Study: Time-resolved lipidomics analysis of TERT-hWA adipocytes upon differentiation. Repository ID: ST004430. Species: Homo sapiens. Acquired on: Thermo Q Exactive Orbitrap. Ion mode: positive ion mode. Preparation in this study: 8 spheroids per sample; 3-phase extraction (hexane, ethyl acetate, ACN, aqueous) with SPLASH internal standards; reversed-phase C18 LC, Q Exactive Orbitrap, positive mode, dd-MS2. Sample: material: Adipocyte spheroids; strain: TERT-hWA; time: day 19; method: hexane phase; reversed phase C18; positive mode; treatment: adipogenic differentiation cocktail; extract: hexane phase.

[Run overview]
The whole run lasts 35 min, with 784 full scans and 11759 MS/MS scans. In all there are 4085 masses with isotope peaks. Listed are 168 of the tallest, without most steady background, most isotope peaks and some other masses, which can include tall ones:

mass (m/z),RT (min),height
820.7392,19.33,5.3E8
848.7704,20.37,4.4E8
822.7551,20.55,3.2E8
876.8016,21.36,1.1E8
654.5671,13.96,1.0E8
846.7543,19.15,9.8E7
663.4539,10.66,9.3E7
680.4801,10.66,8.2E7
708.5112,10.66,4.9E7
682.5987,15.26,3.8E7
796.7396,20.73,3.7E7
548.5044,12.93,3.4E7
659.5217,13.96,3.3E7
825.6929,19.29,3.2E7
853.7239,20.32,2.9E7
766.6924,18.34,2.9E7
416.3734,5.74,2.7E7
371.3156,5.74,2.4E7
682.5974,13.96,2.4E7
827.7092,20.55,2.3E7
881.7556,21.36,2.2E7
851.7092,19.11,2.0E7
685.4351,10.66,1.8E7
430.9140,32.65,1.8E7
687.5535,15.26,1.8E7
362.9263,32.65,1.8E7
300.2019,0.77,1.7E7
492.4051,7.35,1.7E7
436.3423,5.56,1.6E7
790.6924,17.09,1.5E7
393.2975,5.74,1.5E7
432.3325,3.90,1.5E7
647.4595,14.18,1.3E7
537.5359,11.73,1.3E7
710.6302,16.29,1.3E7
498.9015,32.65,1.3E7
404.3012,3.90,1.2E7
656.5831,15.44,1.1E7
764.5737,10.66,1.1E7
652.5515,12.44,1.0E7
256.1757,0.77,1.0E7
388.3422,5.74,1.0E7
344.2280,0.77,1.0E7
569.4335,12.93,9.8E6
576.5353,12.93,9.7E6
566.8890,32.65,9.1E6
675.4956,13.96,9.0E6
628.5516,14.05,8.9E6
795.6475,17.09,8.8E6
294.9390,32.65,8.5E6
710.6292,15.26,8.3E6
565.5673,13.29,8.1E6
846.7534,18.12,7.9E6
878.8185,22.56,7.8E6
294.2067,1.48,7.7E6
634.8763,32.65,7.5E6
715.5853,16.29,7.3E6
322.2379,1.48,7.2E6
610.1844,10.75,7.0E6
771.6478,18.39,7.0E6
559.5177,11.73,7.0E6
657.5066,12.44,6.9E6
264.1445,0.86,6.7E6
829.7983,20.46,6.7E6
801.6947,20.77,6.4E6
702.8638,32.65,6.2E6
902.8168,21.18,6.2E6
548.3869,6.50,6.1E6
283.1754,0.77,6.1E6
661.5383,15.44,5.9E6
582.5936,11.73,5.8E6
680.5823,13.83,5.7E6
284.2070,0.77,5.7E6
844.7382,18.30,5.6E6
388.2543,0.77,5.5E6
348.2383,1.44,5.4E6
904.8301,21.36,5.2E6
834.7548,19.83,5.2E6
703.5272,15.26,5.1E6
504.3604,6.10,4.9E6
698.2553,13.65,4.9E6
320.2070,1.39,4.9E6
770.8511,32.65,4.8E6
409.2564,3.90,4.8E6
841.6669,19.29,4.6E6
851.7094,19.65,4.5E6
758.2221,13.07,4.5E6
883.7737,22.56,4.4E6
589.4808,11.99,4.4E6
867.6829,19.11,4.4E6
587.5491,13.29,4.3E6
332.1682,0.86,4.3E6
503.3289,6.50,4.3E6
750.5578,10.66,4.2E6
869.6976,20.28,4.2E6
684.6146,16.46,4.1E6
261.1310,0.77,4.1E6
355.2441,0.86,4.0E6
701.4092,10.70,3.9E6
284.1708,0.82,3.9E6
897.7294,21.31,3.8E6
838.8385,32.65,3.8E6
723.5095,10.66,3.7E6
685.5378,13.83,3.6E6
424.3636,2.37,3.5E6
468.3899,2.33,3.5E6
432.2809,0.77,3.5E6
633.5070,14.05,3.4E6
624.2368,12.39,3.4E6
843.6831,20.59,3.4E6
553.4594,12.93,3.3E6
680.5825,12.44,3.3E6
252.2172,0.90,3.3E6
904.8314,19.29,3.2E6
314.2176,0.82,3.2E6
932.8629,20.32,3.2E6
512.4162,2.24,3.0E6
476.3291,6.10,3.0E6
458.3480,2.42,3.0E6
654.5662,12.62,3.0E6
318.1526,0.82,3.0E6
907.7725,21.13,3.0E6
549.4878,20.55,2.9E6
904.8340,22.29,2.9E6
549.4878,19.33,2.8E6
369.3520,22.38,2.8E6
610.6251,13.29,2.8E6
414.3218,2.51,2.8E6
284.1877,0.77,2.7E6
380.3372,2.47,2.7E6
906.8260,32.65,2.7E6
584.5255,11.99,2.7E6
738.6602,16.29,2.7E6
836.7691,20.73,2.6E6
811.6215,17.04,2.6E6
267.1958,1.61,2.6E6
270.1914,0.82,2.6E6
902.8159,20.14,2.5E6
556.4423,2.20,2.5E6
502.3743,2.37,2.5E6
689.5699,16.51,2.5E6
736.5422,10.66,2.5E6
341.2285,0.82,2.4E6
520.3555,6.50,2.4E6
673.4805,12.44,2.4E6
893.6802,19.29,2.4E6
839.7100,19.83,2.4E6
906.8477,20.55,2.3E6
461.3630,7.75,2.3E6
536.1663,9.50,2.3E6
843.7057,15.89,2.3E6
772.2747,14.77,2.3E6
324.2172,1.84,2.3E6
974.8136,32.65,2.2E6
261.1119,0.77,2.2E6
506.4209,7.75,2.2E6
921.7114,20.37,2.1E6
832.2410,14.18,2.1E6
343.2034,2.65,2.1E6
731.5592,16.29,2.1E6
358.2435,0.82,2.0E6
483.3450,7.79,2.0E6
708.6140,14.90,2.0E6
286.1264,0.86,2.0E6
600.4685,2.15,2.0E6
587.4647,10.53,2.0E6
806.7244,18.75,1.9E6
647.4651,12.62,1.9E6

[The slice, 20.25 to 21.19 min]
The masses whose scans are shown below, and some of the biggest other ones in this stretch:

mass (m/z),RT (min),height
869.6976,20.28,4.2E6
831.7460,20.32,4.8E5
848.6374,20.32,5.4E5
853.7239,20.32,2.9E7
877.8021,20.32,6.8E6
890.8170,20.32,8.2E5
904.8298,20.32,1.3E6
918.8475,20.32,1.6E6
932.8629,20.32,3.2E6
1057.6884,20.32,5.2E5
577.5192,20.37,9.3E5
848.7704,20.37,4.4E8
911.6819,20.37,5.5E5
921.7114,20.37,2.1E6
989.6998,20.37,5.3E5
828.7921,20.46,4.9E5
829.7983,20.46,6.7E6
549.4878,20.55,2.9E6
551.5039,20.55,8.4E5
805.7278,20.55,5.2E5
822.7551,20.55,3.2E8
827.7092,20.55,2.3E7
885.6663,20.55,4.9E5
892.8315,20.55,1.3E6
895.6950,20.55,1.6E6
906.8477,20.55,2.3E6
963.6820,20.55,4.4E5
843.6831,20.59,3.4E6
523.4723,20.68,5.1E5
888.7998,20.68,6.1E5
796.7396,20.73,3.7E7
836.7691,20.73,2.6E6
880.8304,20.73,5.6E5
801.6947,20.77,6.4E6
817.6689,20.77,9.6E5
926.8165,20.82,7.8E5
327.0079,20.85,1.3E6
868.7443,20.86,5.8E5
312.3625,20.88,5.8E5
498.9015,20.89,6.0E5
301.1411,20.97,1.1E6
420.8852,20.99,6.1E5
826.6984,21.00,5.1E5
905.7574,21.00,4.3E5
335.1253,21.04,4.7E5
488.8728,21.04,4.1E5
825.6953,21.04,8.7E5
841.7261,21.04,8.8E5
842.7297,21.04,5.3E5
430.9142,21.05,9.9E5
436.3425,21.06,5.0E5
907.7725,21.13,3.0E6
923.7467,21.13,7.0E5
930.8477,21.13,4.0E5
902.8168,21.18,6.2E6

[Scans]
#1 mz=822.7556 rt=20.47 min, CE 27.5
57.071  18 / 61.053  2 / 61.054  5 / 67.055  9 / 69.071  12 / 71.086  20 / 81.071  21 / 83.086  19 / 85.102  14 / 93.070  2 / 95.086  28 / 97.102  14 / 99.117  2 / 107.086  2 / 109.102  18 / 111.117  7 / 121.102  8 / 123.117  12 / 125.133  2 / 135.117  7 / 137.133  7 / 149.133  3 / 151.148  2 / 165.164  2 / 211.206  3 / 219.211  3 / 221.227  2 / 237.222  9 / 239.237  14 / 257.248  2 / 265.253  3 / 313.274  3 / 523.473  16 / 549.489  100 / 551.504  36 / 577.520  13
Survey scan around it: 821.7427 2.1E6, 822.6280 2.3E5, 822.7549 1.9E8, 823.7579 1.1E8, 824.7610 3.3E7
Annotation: triacylglycerol; TG 48:1; C51H96O6; [M+NH4]+. Only the total of carbons and double bonds is known.
Peak assignments: 57.071 C4H9+ | 67.055 C5H7+ | 69.071 C5H9+ | 71.086 C5H11+ | 81.071 C6H9+ | 83.086 C6H11+ | 85.102 C6H13+ | 95.086 C7H11+ | 97.102 C7H13+ | 109.102 C8H13+ | 111.117 C8H15+ | 121.102 C9H13+ | 123.117 C9H15+ | 135.117 C10H15+ | 137.133 C10H17+ | 237.222 C16H29O+ | 239.237 C16H31O+ | 523.473 C33H63O4+ | 549.489 C35H65O4+ | 551.504 C35H67O4+ | 577.520 C37H69O4+

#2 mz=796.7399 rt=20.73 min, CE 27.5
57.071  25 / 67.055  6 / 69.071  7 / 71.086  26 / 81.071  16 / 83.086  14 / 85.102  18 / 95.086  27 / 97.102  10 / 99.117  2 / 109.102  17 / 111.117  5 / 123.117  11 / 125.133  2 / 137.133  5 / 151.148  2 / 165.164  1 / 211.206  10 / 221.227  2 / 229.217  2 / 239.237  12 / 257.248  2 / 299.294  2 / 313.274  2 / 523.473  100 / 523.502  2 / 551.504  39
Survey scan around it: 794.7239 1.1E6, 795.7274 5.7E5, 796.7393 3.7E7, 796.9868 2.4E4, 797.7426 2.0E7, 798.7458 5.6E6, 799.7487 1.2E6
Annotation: Lipid: TG 46:0 (C49H94O6, [M+NH4]+).
Peak assignments: 57.071 C4H9+ | 67.055 C5H7+ | 69.071 C5H9+ | 71.086 C5H11+ | 81.071 C6H9+ | 83.086 C6H11+ | 85.102 C6H13+ | 95.086 C7H11+ | 97.102 C7H13+ | 109.102 C8H13+ | 111.117 C8H15+ | 123.117 C9H15+ | 137.133 C10H17+ | 211.206 C14H27O+ | 239.237 C16H31O+ | 523.473 C33H63O4+ | 551.504 C35H67O4+

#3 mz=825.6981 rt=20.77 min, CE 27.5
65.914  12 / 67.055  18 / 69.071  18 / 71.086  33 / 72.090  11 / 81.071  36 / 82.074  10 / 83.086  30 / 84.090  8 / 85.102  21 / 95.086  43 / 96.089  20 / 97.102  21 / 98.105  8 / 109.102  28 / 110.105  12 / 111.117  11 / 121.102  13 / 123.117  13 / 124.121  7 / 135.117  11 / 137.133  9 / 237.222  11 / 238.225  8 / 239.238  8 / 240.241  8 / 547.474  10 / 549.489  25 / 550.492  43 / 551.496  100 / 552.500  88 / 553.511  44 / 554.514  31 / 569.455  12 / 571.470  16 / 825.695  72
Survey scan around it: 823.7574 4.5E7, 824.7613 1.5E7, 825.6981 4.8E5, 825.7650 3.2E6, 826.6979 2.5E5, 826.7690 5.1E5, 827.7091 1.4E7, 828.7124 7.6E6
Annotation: Tentative composition C51H94NaO6+. Confidence 0.87. Likely class: Glycerolipids. This scan alone may not settle the call. The spectrum may be mixed.
Peak assignments: 67.055 C5H7+ | 69.071 C5H9+ | 71.086 C5H11+ | 81.071 C6H9+ | 83.086 C6H11+ | 85.102 C6H13+ | 95.086 C7H11+ | 97.102 C7H13+ | 109.102 C8H13+ | 111.117 C8H15+ | 121.102 C9H13+ | 123.117 C9H15+ | 135.117 C10H15+ | 137.133 C10H17+ | 237.222 C16H29O+ | 239.238 C16H31O+ | 547.474 C35H63O4+ | 569.455 C35H62NaO4+ | 571.470 C35H64NaO4+ | 825.695 C51H94NaO6+ (precursor)

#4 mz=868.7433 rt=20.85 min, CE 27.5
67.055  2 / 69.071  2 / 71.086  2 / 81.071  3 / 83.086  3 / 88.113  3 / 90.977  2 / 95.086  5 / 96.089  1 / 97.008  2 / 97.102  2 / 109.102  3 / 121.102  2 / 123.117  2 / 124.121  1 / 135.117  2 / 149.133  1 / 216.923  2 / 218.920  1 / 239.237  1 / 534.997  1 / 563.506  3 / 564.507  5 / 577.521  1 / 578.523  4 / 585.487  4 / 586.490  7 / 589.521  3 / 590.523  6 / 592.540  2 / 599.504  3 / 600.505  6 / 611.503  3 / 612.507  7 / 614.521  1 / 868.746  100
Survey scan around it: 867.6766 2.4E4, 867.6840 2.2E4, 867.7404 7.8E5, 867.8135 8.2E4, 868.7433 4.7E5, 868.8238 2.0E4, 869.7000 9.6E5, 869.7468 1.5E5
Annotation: Tentative composition C54H100NaO6+. What was isolated is the M+1 isotope of that ion.

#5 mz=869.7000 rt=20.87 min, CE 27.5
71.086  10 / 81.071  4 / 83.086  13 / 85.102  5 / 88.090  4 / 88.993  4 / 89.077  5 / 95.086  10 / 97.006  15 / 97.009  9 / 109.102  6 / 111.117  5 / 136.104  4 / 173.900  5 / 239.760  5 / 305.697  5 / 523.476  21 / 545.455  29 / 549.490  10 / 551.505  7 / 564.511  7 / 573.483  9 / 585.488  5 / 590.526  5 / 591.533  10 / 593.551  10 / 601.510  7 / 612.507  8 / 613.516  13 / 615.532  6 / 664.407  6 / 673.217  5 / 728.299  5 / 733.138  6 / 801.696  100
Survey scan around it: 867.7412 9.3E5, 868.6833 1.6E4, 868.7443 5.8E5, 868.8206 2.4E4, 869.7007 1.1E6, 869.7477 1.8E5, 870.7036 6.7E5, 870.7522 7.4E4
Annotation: The ion is C53H98KO6+. This ion alone may not settle the call.

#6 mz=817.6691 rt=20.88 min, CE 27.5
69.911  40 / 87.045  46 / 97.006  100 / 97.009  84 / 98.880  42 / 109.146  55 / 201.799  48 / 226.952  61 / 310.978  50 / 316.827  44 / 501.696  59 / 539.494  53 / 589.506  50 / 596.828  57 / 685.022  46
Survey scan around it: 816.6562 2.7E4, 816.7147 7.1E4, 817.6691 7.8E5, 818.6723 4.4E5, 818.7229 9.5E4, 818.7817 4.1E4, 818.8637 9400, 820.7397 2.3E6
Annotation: Appears at about the same time as scan 2, and together they fit one molecule, C49H94O6, as [M+NH4]+ there and [M+K]+ here. So this ion is probably C49H94KO6+.

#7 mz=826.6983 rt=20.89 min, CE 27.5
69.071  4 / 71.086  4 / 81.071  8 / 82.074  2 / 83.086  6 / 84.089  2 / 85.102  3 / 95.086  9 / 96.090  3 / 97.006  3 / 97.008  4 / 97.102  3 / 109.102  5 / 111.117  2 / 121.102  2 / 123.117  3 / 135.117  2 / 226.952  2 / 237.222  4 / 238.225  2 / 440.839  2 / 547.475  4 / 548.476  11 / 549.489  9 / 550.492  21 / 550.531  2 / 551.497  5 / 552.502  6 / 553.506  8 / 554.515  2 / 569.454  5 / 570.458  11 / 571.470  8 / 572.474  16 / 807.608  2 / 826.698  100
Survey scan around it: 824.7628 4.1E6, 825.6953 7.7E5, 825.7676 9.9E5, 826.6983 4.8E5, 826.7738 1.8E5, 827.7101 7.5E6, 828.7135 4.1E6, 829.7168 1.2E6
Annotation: The ion is C51H94NaO6+. What was isolated is the M+1 isotope of that ion.

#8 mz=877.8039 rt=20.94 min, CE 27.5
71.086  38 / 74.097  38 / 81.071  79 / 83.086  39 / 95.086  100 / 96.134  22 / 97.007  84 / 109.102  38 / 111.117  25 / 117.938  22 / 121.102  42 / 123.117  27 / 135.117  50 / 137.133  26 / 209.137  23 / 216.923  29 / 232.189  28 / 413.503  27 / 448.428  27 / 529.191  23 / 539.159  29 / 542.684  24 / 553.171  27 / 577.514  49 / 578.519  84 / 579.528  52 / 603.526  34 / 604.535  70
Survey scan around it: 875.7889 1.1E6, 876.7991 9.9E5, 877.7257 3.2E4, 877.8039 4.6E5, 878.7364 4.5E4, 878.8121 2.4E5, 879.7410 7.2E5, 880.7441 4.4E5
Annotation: Fragments with one fitting formula: 137.133 C10H17+, 135.117 C10H15+, 123.117 C9H15+, 121.102 C9H13+, 111.117 C8H15+, 109.102 C8H13+, 95.086 C7H11+, 83.086 C6H11+, 81.071 C6H9+.

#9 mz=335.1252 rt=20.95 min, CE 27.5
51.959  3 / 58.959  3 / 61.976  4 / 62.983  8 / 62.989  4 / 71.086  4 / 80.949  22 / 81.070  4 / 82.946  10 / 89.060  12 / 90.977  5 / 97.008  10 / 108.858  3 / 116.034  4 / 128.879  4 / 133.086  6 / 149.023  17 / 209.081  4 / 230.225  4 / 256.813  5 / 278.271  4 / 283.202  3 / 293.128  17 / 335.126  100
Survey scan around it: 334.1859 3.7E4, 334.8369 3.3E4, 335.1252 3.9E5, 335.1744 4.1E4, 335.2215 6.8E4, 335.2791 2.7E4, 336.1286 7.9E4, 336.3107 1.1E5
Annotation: The ion is C19H20NaO4+. This ion alone may not settle the call.

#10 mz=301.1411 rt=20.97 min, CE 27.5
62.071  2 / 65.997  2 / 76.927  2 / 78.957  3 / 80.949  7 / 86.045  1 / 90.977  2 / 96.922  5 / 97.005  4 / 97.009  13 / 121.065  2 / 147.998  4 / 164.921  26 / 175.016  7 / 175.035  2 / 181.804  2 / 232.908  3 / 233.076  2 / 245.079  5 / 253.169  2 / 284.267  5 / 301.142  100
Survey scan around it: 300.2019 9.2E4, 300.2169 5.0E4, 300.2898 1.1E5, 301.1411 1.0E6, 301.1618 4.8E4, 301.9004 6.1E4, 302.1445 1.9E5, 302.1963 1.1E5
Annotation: Tentative composition C16H22NaO4+. This scan alone may not settle the call.

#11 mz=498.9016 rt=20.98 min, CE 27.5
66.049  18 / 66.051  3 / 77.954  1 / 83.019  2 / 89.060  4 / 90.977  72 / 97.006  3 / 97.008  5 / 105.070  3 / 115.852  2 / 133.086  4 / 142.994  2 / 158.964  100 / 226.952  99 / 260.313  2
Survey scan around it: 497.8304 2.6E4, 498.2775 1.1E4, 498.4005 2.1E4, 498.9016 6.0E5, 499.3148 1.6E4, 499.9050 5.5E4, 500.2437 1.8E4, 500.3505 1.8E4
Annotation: Likely salt cluster ion. Confidence 0.96.

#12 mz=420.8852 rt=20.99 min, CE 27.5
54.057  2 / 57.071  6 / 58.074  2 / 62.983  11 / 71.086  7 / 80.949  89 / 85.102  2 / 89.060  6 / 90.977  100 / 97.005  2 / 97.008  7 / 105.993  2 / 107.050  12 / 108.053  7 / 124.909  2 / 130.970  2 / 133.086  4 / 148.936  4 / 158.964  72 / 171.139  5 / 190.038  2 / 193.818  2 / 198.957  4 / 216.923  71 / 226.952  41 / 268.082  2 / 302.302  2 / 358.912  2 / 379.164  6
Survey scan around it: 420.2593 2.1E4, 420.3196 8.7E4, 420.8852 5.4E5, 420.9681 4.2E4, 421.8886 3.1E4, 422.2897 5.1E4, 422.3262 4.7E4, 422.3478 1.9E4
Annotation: Likely inorganic or metal-containing ion. Confidence 0.80.

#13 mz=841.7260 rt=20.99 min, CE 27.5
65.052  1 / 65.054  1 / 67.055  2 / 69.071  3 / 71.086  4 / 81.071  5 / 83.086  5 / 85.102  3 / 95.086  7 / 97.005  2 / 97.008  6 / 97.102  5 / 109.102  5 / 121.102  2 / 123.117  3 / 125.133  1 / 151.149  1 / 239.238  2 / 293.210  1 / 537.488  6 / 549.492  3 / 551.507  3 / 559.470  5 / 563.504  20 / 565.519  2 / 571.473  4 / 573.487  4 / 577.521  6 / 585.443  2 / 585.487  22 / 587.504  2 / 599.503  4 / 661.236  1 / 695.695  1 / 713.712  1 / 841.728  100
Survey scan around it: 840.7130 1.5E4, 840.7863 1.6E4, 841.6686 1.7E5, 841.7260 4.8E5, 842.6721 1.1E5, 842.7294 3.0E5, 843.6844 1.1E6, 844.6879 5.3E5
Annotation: Ion C52H98NaO6+, likely [M+Na]+ of C52H98O6; structure open. Confidence 0.89. Likely class: Glycerolipids.
Peak assignments: 67.055 C5H7+ | 69.071 C5H9+ | 71.086 C5H11+ | 81.071 C6H9+ | 83.086 C6H11+ | 85.102 C6H13+ | 95.086 C7H11+ | 97.102 C7H13+ | 109.102 C8H13+ | 121.102 C9H13+ | 123.117 C9H15+ | 125.133 C9H17+ | 151.149 C11H19+ | 239.238 C16H31O+ | 293.210 C16H30NaO3+ | 549.492 C35H65O4+ | 551.507 C35H67O4+ | 559.470 C34H64NaO4+ | 571.473 C35H64NaO4+ | 573.487 C35H66NaO4+ | 577.521 C37H69O4+ | 585.487 C36H66NaO4+ | 599.503 C37H68NaO4+ | 695.695 C45H91O4+ | 841.728 C52H98NaO6+ (precursor)

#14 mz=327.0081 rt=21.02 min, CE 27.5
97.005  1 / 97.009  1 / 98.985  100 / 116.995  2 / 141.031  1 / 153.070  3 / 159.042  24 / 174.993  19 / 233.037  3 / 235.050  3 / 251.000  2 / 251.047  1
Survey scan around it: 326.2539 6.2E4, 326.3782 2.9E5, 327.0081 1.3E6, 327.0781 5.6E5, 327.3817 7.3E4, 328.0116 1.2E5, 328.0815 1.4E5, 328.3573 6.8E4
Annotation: Tentative composition C9H19Cl3O4P+.

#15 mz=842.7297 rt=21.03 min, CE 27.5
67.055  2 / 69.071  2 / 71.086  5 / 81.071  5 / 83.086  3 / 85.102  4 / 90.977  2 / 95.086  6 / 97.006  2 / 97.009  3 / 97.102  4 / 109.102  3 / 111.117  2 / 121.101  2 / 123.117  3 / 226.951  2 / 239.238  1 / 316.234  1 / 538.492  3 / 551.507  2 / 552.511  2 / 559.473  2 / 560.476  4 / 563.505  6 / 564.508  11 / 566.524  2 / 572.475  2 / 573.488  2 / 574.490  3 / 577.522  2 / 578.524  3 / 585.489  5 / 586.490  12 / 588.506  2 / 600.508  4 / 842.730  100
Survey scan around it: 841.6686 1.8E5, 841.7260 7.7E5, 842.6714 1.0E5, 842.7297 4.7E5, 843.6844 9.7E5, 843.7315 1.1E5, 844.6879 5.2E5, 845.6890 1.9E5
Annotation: The ion is C52H98NaO6+. Confidence 0.90. Likely class: Glycerolipids. What was isolated is the M+1 isotope of that ion.

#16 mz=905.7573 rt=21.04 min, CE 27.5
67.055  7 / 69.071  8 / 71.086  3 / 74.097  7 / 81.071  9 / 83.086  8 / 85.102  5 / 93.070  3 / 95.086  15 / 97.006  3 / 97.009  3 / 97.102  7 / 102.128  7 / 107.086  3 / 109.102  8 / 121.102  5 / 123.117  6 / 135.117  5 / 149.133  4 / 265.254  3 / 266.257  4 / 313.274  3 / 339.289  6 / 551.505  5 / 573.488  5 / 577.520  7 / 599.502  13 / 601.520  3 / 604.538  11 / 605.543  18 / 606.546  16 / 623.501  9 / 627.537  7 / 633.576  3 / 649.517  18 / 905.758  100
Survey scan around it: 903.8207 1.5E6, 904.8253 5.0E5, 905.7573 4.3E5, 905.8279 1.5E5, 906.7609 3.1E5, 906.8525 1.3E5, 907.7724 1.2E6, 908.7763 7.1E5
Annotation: Ion C57H102NaO6+, likely [M+Na]+ of C57H102O6; structure open. Confidence 0.88. Likely class: Glycerolipids. This scan alone may not settle the call.
Peak assignments: 67.055 C5H7+ | 69.071 C5H9+ | 71.086 C5H11+ | 81.071 C6H9+ | 83.086 C6H11+ | 85.102 C6H13+ | 93.070 C7H9+ | 95.086 C7H11+ | 97.102 C7H13+ | 107.086 C8H11+ | 109.102 C8H13+ | 121.102 C9H13+ | 123.117 C9H15+ | 135.117 C10H15+ | 149.133 C11H17+ | 265.254 C18H33O+ | 313.274 C19H37O3+ | 339.289 C19H40NaO3+ | 573.488 C35H66NaO4+ | 599.502 C37H68NaO4+ | 623.501 C39H68NaO4+ | 627.537 C41H71O4+ | 649.517 C41H70NaO4+ | 905.758 C57H102NaO6+ (precursor)

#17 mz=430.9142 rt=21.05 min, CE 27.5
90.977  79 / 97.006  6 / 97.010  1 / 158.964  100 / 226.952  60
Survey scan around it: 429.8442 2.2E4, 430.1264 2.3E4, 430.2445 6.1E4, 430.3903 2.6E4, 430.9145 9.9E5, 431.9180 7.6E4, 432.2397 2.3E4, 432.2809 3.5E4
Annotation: Likely salt cluster ion. Confidence 0.84.

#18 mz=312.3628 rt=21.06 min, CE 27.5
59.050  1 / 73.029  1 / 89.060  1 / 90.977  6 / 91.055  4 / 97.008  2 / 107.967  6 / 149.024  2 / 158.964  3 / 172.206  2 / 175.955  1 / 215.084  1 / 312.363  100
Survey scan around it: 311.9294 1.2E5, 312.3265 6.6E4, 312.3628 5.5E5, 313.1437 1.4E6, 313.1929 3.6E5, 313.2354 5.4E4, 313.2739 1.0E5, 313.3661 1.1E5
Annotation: Fragments with one fitting formula: 172.206 C11H26N+, 91.055 C7H7+, 89.060 C4H9O2+, 73.029 C3H5O2+. Often a marker: 91.055 (benzyl or tropylium); isomers are possible.

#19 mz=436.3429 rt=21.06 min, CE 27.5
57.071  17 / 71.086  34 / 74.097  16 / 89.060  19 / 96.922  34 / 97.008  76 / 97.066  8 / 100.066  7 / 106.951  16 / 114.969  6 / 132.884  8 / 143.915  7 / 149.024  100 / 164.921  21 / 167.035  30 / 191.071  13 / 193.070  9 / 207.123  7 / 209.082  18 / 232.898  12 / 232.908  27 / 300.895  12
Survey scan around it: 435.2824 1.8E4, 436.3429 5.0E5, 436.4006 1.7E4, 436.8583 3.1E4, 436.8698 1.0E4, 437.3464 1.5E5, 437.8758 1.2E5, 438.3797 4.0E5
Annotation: Ion C26H46NO4+, likely [M+NH4]+ of C26H42O4; structure open. Confidence 0.97. Likely class: Benzene and substituted derivatives.
Possible structures for C26H42O4 [M+NH4]+ (probability): Diisononyl phthalate, CC(C)CCCCCCOC(=O)c1ccccc1C(=O)OCCCCCCC(C)C (26%) | 3-O-pentadecyl 1-O-propyl benzene-1,3-dicarboxylate, CCCCCCCCCCCCCCCOC(=O)c1cccc(C(=O)OCCC)c1 (6%) | Dinonyl phthalate, CCCCCCCCCOC(=O)c1ccccc1C(=O)OCCCCCCCCC (4%) | bis(2-ethylheptyl) benzene-1,2-dicarboxylate, CCCCCC(CC)COC(=O)c1ccccc1C(=O)OCC(CC)CCCCC (4%) | other (60%)
Peak assignments: 57.071 C4H9+ | 71.086 C5H11+ | 97.066 C6H9O+ | 149.024 C8H5O3+ | 167.035 C8H7O4+ | 191.071 C11H11O3+ | 209.082 C11H13O4+

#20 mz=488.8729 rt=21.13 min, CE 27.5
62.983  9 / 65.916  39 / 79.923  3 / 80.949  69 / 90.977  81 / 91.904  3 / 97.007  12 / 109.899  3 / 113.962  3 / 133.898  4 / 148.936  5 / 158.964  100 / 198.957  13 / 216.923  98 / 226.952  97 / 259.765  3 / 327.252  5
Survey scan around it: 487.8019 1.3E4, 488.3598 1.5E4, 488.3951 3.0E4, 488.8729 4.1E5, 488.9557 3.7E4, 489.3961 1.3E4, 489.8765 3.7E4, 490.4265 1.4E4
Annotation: Likely inorganic or metal-containing ion. Confidence 0.80.

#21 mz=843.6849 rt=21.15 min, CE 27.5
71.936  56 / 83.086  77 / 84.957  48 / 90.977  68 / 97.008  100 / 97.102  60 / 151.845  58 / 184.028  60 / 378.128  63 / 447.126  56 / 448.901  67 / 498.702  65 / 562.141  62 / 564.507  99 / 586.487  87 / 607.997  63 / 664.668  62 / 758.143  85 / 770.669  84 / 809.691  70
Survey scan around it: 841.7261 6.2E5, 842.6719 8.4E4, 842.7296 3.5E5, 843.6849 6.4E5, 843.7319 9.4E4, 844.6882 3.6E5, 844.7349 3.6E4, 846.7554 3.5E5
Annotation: This mass peaks at the same time as that of scan 1, and the two masses fit one molecule, C51H96O6, as [M+NH4]+ there and [M+K]+ here. The ion is then C51H96KO6+.

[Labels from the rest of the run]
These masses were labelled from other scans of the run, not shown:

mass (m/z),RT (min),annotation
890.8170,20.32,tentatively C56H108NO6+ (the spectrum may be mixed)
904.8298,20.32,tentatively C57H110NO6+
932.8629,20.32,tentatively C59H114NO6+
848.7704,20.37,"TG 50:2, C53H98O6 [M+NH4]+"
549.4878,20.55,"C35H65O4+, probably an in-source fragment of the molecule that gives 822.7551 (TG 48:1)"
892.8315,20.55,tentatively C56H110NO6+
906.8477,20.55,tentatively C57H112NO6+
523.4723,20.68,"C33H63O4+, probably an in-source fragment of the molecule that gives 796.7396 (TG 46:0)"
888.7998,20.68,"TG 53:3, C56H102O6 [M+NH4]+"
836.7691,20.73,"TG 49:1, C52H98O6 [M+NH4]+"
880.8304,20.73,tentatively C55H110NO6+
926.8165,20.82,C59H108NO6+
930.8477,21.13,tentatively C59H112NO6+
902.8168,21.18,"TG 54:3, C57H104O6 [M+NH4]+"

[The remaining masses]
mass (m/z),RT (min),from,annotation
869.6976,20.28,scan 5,probably C53H98KO6+
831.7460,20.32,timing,probably [M+H]+ of the molecule that gives 848.7704 (TG 50:2)
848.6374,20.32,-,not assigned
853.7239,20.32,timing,probably [M+Na]+ of the molecule that gives 848.7704 (TG 50:2)
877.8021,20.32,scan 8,not assigned
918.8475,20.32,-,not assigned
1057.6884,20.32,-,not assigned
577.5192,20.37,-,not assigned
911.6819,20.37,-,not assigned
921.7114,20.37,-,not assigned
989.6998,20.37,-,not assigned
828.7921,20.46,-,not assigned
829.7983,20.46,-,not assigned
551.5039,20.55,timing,probably an in-source fragment of the molecule that gives 822.7551 (TG 48:1)
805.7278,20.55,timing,probably [M+H]+ of the molecule that gives 822.7551 (TG 48:1)
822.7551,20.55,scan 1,"TG 48:1, C51H96O6 [M+NH4]+"
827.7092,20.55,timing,probably [M+Na]+ of the molecule that gives 822.7551 (TG 48:1)
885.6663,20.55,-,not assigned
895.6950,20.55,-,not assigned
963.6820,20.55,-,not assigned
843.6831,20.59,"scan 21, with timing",probably [M+K]+ of the molecule that gives 822.7551 (TG 48:1)
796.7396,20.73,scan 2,"TG 46:0, C49H94O6 [M+NH4]+"
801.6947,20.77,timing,probably [M+Na]+ of the molecule that gives 796.7396 (TG 46:0)
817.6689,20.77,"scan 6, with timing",probably [M+K]+ of the molecule that gives 796.7396 (TG 46:0)
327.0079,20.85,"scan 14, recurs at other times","tentatively C9H19Cl3O4P+ (perhaps background, or a peak's tail)"
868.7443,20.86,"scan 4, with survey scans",probably an isotope peak of 867.7411
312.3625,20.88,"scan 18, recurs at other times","not assigned (perhaps background, or a peak's tail)"
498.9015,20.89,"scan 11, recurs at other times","probably a salt cluster ion (perhaps background, or a peak's tail)"
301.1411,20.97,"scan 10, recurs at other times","tentatively C16H22NaO4+ (perhaps background, or a peak's tail)"
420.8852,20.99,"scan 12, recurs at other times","probably an inorganic or metal-containing ion (perhaps background, or a peak's tail)"
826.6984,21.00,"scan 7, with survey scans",probably an isotope peak of 825.6953
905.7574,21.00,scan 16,probably C57H102O6 [M+Na]+
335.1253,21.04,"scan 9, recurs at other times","probably C19H20NaO4+ (perhaps background, or a peak's tail)"
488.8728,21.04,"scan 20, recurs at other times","probably an inorganic or metal-containing ion (perhaps background, or a peak's tail)"
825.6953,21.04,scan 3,tentatively C51H94NaO6+ (the spectrum may be mixed)
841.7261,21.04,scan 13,probably C52H98O6 [M+Na]+
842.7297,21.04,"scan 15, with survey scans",probably an isotope peak of 841.7261
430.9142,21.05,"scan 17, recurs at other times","probably a salt cluster ion (perhaps background, or a peak's tail)"
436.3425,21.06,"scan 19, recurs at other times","probably C26H42O4 [M+NH4]+ (perhaps background, or a peak's tail)"
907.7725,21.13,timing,probably [M+Na]+ of the molecule that gives 902.8168 (TG 54:3)
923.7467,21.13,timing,probably [M+K]+ of the molecule that gives 902.8168 (TG 54:3)

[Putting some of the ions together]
- At 20.37 min, 3 masses probably come from one molecule, TG 50:2 (C53H98O6): 848.7704 [M+NH4]+, 831.7460 [M+H]+ and 853.7239 [M+Na]+.
- At 20.55 min, 6 masses probably come from one molecule, TG 48:1 (C51H96O6): 822.7551 [M+NH4]+, 805.7278 [M+H]+, 827.7092 [M+Na]+, 843.6831 [M+K]+, 549.4878 fragment and 551.5039 fragment.
- At 20.73 min, 4 masses probably come from one molecule, TG 46:0 (C49H94O6): 796.7396 [M+NH4]+, 801.6947 [M+Na]+, 817.6689 [M+K]+ and 523.4723 fragment.
- At 21.18 min, 3 masses probably come from one molecule, TG 54:3 (C57H104O6): 902.8168 [M+NH4]+, 907.7725 [M+Na]+ and 923.7467 [M+K]+.